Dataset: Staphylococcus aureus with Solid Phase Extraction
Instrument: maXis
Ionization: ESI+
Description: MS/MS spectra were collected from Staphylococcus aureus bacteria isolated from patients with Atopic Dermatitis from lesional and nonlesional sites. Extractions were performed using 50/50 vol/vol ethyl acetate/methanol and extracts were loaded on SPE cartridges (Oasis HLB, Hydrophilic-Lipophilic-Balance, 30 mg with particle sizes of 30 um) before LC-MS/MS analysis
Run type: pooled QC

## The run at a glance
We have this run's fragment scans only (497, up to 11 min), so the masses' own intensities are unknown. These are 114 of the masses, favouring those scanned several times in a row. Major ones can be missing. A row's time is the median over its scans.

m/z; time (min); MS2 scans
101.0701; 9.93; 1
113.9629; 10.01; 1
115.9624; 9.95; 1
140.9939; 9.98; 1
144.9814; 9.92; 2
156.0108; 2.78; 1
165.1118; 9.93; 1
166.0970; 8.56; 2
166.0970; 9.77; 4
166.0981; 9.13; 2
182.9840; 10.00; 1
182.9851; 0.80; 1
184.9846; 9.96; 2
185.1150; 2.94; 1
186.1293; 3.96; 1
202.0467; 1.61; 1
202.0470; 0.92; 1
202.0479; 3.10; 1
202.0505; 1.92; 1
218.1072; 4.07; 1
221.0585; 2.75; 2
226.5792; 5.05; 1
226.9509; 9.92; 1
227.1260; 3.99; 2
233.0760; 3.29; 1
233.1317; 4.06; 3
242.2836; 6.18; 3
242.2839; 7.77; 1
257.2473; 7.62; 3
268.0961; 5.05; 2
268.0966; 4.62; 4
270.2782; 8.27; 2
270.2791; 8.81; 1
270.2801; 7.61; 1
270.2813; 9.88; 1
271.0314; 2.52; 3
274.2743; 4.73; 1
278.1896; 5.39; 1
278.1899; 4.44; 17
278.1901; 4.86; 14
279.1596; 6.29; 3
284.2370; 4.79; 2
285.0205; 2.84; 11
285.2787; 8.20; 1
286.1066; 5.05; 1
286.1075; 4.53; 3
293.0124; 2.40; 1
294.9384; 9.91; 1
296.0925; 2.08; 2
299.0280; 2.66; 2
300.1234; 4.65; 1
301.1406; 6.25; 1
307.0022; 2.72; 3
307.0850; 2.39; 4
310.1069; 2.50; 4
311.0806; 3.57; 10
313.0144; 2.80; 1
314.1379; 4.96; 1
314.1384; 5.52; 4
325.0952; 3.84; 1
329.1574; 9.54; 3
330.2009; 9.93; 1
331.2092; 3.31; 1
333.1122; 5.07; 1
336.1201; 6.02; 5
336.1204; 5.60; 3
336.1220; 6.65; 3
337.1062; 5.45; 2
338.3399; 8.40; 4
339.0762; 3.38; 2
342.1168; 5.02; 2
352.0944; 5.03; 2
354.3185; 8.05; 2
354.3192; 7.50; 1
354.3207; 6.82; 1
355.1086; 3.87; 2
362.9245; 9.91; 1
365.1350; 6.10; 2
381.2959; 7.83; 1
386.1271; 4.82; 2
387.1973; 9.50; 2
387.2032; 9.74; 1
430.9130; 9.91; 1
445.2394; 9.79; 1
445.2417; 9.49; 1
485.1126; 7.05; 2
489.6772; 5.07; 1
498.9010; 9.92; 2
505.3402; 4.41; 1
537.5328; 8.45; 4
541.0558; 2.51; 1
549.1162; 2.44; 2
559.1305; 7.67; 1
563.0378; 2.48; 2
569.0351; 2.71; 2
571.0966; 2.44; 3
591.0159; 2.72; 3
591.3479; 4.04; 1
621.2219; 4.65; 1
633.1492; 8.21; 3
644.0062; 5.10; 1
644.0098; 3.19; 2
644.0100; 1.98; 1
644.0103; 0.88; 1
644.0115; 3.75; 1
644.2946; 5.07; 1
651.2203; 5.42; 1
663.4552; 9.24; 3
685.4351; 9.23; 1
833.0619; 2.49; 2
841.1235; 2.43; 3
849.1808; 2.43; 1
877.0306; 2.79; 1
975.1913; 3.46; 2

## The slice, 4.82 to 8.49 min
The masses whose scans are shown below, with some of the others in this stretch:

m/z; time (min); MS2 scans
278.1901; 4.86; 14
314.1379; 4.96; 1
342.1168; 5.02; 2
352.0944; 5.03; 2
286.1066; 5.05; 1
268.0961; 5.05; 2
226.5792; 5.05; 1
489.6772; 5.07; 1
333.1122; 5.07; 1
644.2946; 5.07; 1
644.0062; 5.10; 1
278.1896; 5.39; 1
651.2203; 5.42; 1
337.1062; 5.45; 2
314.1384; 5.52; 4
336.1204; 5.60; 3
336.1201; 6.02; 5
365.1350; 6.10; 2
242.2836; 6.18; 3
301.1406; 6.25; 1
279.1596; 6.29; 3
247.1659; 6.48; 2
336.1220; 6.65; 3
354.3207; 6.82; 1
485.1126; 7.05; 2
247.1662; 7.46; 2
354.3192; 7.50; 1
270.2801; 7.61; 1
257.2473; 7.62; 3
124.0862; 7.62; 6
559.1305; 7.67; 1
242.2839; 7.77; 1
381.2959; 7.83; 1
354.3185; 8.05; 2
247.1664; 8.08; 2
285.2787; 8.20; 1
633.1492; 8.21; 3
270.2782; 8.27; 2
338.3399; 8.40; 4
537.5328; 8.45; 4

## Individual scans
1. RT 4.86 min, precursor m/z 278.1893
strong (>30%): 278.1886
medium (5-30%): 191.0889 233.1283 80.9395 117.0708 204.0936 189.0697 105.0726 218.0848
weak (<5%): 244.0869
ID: The ion is C20H24N+.

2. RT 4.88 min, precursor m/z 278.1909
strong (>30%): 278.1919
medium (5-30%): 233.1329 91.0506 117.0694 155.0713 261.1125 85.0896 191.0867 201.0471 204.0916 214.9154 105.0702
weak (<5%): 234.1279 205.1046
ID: The ion is C20H24N+. Likely class: Dibenzocycloheptenes.
Fragment ions:
- 278.1919 precursor
- 234.1279 C17H16N+
- 233.1329 C18H17+
- 191.0867 C15H11+
- 117.0694 C9H9+
- 105.0702 C8H9+

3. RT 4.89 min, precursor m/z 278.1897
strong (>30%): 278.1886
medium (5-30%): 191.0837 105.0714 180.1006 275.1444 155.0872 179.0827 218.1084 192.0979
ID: The ion is C20H24N+.

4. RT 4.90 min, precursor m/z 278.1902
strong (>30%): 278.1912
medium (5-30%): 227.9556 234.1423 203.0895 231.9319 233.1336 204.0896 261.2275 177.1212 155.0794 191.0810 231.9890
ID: Tentative composition C20H24N+.

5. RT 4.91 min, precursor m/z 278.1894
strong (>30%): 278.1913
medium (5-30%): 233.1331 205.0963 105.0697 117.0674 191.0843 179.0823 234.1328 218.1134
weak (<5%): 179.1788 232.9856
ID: The ion is C20H24N+. A better scan would help confirm this.

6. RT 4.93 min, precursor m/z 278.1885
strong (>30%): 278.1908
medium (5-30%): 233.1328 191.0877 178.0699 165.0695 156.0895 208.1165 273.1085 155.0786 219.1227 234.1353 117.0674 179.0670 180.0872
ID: The ion is C20H24N+. A better scan would help confirm this.

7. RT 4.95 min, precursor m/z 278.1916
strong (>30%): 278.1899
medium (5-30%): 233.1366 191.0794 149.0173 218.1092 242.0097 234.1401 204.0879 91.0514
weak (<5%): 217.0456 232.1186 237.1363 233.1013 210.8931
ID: The ion is C20H24N+. A better scan would help confirm this.

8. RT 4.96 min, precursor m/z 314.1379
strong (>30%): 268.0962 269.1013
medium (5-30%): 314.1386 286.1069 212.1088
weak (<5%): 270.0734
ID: Likely Coumarin 314, CCOC(=O)c1cc2cc3c4c(c2oc1=O)CCCN4CCC3 (C18H19NO4, [M+H]+). Likely class: Coumarins and derivatives.
Ranked candidates for C18H19NO4 [M+H]+:
- Coumarin 314, CCOC(=O)c1cc2cc3c4c(c2oc1=O)CCCN4CCC3: 87%
- something else: 13%
Fragment ions:
- 314.1386 precursor
- 286.1069 C16H16NO4+
- 268.0962 C16H14NO3+

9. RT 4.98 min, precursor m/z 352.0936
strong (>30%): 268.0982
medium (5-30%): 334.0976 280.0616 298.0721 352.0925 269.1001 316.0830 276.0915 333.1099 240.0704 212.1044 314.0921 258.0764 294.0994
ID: Comes out with scan 8, and the two masses fit one molecule, C18H19NO4, as [M+H]+ there and [M+K]+ here. Likely Coumarin 314, CCOC(=O)c1cc2cc3c4c(c2oc1=O)CCCN4CCC3 (C18H19NO4, [M+K]+).

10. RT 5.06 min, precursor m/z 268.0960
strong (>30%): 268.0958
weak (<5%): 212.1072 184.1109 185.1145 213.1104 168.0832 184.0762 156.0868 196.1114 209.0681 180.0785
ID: The ion is C16H14NO3+. Likely class: Coumarins and derivatives.
Fragment ions:
- 268.0958 precursor
- 212.1072 C14H14NO+
- 196.1114 C14H14N+
- 184.1109 C13H14N+
- 184.0762 C12H10NO+
- 180.0785 C13H10N+

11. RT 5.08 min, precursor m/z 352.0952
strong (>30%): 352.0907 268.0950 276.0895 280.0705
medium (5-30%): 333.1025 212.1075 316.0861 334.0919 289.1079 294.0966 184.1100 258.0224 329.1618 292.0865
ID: Comes out with scan 8, and the two masses fit one molecule, C18H19NO4, as [M+H]+ there and [M+K]+ here. That would make the ion C18H19KNO4+.

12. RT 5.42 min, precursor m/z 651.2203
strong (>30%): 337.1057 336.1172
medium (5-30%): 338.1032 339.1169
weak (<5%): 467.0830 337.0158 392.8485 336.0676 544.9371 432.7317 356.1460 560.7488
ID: Tentatively Diethylene glycol dibenzoate, O=C(OCCOCCOC(=O)c1ccccc1)c1ccccc1 (C18H18O5, [2M+Na]+). Another ion of the same compound would help confirm this.

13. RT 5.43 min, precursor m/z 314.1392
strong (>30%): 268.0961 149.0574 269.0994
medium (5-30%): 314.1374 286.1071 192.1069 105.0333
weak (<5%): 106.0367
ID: [M+H]+ of C18H19NO4: Coumarin 314, CCOC(=O)c1cc2cc3c4c(c2oc1=O)CCCN4CCC3. Likely class: Coumarins and derivatives.
Ranked candidates for C18H19NO4 [M+H]+:
- Coumarin 314, CCOC(=O)c1cc2cc3c4c(c2oc1=O)CCCN4CCC3: 95%
- something else: 5%
Fragment ions:
- 314.1374 precursor
- 286.1071 C16H16NO4+
- 268.0961 C16H14NO3+
- 149.0574 C9H9O2+
- 105.0333 C7H5O+

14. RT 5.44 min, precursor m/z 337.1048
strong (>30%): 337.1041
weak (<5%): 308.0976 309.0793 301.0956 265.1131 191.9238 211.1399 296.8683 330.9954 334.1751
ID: Appears at about the same time as scan 12, and the two masses fit one molecule, C18H18O5, as [2M+Na]+ there and [M+Na]+ here. So this ion is probably C18H18NaO5+.

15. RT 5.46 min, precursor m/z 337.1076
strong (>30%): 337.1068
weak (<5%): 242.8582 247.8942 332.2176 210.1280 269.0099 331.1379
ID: Elutes with scan 12, and the two masses fit one molecule, C18H18O5, as [2M+Na]+ there and [M+Na]+ here. The ion is then C18H18NaO5+.

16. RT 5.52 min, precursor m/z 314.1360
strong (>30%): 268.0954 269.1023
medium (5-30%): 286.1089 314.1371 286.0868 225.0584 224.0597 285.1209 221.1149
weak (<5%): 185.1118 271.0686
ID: Likely Coumarin 314, CCOC(=O)c1cc2cc3c4c(c2oc1=O)CCCN4CCC3 (C18H19NO4, [M+H]+). Likely class: Coumarins and derivatives.
Ranked candidates for C18H19NO4 [M+H]+:
- Coumarin 314, CCOC(=O)c1cc2cc3c4c(c2oc1=O)CCCN4CCC3: 88%
- something else: 12%
Fragment ions:
- 314.1371 precursor
- 286.1089 C16H16NO4+
- 268.0954 C16H14NO3+
- 221.1149 C13H17O3+

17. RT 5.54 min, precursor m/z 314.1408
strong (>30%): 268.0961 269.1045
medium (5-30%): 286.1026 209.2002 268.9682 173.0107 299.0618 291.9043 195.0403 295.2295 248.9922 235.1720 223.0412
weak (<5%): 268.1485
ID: Likely Coumarin 314, CCOC(=O)c1cc2cc3c4c(c2oc1=O)CCCN4CCC3 (C18H19NO4, [M+H]+). A better scan would help confirm this.
Ranked candidates for C18H19NO4 [M+H]+:
- Coumarin 314, CCOC(=O)c1cc2cc3c4c(c2oc1=O)CCCN4CCC3: 84%
- something else: 16%
Fragment ions:
- 268.0961 C16H14NO3+

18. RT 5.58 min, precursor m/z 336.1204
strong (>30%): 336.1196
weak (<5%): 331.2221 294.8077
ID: Appears at about the same time as scan 13, and the two masses fit one molecule, C18H19NO4, as [M+H]+ there and [M+Na]+ here. So this ion is probably C18H19NNaO4+.

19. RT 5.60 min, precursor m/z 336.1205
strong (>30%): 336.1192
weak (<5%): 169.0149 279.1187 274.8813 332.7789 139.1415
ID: Elutes with scan 13, and together they fit one molecule, C18H19NO4, as [M+H]+ there and [M+Na]+ here. The ion is then C18H19NNaO4+.

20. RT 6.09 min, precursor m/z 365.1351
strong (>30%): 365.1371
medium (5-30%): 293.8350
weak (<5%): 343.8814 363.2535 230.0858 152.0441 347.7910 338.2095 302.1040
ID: Tentative composition C20H22NaO5+. Another ion of the same compound would help confirm this.

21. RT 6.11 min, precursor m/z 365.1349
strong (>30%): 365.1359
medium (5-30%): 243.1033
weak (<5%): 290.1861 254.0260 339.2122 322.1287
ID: The ion is C20H22NaO5+. Another ion of the same compound would help confirm this.

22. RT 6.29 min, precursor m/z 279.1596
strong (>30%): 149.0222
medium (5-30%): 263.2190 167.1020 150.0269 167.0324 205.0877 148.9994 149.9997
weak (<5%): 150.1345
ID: Likely formula C16H22O4 ([M+H]+, ion C16H23O4+). Likely class: Benzene and substituted derivatives.
Fragment ions:
- 167.0324 C8H7O4+
- 149.0222 C8H5O3+

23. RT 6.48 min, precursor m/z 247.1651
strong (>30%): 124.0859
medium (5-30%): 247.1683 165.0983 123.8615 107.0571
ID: Tentative composition C12H19N6+. A better scan would help confirm this.
Fragment ions:
- 247.1683 precursor
- 124.0859 C6H10N3+

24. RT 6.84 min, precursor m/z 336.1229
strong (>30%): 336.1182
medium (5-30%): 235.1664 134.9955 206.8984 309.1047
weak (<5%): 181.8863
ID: Tentative composition C20H18NO4+.

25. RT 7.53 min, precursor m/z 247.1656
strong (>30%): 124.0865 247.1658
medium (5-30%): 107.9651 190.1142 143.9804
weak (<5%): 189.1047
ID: The ion is C12H19N6+. A better scan would help confirm this.
Fragment ions:
- 247.1658 precursor
- 124.0865 C6H10N3+

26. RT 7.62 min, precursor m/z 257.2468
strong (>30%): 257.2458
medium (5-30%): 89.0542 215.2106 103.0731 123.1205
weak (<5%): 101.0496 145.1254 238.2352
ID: The ion is C16H33O2+. A better scan would help confirm this.

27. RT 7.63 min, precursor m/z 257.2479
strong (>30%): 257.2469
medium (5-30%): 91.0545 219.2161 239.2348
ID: The ion is C16H33O2+. A better scan would help confirm this.

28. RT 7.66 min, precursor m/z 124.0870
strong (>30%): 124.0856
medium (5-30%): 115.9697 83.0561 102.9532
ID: The ion is C6H10N3+. A better scan would help confirm this.

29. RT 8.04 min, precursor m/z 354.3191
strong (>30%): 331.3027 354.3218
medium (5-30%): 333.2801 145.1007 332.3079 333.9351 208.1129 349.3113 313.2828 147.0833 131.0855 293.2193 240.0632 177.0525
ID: Small ions: 131.0855 C10H11+. No formula scored well. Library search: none.

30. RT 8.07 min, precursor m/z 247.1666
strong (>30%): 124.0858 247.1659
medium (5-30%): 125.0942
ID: Tentative composition C12H19N6+. A better scan would help confirm this.
Fragment ions:
- 247.1659 precursor
- 124.0858 C6H10N3+

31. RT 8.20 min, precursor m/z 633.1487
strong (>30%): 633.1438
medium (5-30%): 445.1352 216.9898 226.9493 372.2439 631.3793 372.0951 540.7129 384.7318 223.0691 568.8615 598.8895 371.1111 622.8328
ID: Tentative composition C27H30NaO16+. A better scan would help confirm this.

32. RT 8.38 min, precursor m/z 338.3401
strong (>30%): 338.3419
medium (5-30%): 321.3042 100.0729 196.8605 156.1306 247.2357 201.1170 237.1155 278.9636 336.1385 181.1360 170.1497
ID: The ion is C22H44NO+. A better scan would help confirm this. Much of the strong signal is not assigned to this ion.

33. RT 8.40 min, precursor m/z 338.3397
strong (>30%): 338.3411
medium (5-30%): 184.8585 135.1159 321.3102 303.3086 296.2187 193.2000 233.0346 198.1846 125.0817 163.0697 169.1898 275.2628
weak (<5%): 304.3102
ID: The ion is C22H44NO+. A better scan would help confirm this.

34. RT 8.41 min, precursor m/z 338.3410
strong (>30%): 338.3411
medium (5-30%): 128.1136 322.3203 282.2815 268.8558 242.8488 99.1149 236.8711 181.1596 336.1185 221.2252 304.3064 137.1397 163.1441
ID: The ion is C22H44NO+. A better scan would help confirm this.

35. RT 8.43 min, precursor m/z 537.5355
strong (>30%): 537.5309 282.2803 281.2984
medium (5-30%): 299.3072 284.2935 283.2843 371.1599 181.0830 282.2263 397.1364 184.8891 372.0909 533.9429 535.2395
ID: Tentatively N-[2-(hexadecanoylamino)ethyl]hexadecanamide, CCCCCCCCCCCCCCCC(=O)NCCNC(=O)CCCCCCCCCCCCCCC or a related isomer (C34H68N2O2, [M+H]+). Likely class: Fatty Acyls.
Fragment ions:
- 537.5309 precursor
- 299.3072 C18H39N2O+
- 284.2935 C18H38NO+
- 282.2803 C18H36NO+

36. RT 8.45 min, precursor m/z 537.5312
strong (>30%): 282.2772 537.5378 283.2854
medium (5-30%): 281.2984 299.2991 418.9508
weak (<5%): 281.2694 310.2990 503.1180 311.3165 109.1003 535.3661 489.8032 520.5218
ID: Tentatively N-[2-(hexadecanoylamino)ethyl]hexadecanamide, CCCCCCCCCCCCCCCC(=O)NCCNC(=O)CCCCCCCCCCCCCCC or a related isomer (C34H68N2O2, [M+H]+). Likely class: Fatty Acyls. A better scan would help confirm this.
Fragment ions:
- 537.5378 precursor
- 282.2772 C18H36NO+

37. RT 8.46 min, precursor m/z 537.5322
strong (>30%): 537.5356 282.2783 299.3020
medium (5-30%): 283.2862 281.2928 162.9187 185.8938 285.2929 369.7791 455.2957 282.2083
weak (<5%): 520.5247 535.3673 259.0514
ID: Tentatively N-[2-(hexadecanoylamino)ethyl]hexadecanamide, CCCCCCCCCCCCCCCC(=O)NCCNC(=O)CCCCCCCCCCCCCCC or a related isomer (C34H68N2O2, [M+H]+). Likely class: Fatty Acyls.
Fragment ions:
- 537.5356 precursor
- 299.3020 C18H39N2O+
- 282.2783 C18H36NO+
- 281.2928 C18H37N2+

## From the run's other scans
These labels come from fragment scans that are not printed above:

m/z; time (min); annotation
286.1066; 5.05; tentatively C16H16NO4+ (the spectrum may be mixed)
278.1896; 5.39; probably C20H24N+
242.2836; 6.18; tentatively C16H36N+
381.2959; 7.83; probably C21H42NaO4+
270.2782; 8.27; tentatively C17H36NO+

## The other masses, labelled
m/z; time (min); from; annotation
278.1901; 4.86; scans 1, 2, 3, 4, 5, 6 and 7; probably C20H24N+
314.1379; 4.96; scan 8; likely Coumarin 314, C18H19NO4 [M+H]+, usually a lab contaminant
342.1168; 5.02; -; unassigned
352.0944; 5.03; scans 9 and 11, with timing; probably [M+K]+ of the molecule that gives 314.1379 (likely Coumarin 314), usually a lab contaminant
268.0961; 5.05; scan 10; C16H14NO3+
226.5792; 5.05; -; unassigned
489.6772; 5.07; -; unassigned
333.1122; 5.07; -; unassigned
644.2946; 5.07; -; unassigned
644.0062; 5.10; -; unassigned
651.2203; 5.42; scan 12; tentatively Diethylene glycol dibenzoate, C18H18O5 [2M+Na]+, usually a lab contaminant
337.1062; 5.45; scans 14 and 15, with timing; probably [M+Na]+ of the molecule that gives 651.2203 (tentatively Diethylene glycol dibenzoate), usually a lab contaminant
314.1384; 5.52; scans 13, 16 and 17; Coumarin 314, C18H19NO4 [M+H]+, usually a lab contaminant
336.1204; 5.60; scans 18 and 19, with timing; probably [M+Na]+ of the molecule that gives 314.1384 (Coumarin 314), usually a lab contaminant
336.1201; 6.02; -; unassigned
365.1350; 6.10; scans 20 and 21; tentatively C20H22NaO5+
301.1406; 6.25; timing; probably [M+Na]+ of the molecule that gives 279.1596 (C16H22O4)
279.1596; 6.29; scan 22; probably C16H22O4 [M+H]+
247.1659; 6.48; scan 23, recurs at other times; tentatively C12H19N6+ (perhaps background, or a peak's tail)
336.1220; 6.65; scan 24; tentatively C20H18NO4+
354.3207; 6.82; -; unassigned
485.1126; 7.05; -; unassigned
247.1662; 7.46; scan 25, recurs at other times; probably C12H19N6+ (perhaps background, or a peak's tail)
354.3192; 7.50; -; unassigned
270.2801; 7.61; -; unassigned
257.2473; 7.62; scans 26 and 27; probably C16H33O2+
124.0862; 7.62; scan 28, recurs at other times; probably C6H10N3+ (perhaps background, or a peak's tail)
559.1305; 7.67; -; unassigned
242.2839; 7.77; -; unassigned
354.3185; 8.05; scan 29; unassigned
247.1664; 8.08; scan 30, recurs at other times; tentatively C12H19N6+ (perhaps background, or a peak's tail)
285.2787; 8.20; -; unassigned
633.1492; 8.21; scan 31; tentatively C27H30NaO16+
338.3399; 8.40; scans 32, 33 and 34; probably C22H44NO+ (the spectrum may be mixed)
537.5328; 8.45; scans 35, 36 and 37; tentatively N-[2-(hexadecanoylamino)ethyl]hexadecanamide or an isomer, C34H68N2O2 [M+H]+, usually a lab contaminant

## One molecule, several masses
- At 4.96 min, 2 masses probably come from one molecule, likely Coumarin 314 (C18H19NO4), usually a lab contaminant: 314.1379 [M+H]+ and 352.0944 [M+K]+.
- At 5.42 min, 2 masses probably come from one molecule, tentatively Diethylene glycol dibenzoate (C18H18O5), usually a lab contaminant: 651.2203 [2M+Na]+ and 337.1062 [M+Na]+.
- At 5.52 min, 2 masses probably come from one molecule, Coumarin 314 (C18H19NO4), usually a lab contaminant: 314.1384 [M+H]+ and 336.1204 [M+Na]+.
- At 6.29 min, 2 masses probably come from one molecule, C16H22O4: 279.1596 [M+H]+ and 301.1406 [M+Na]+.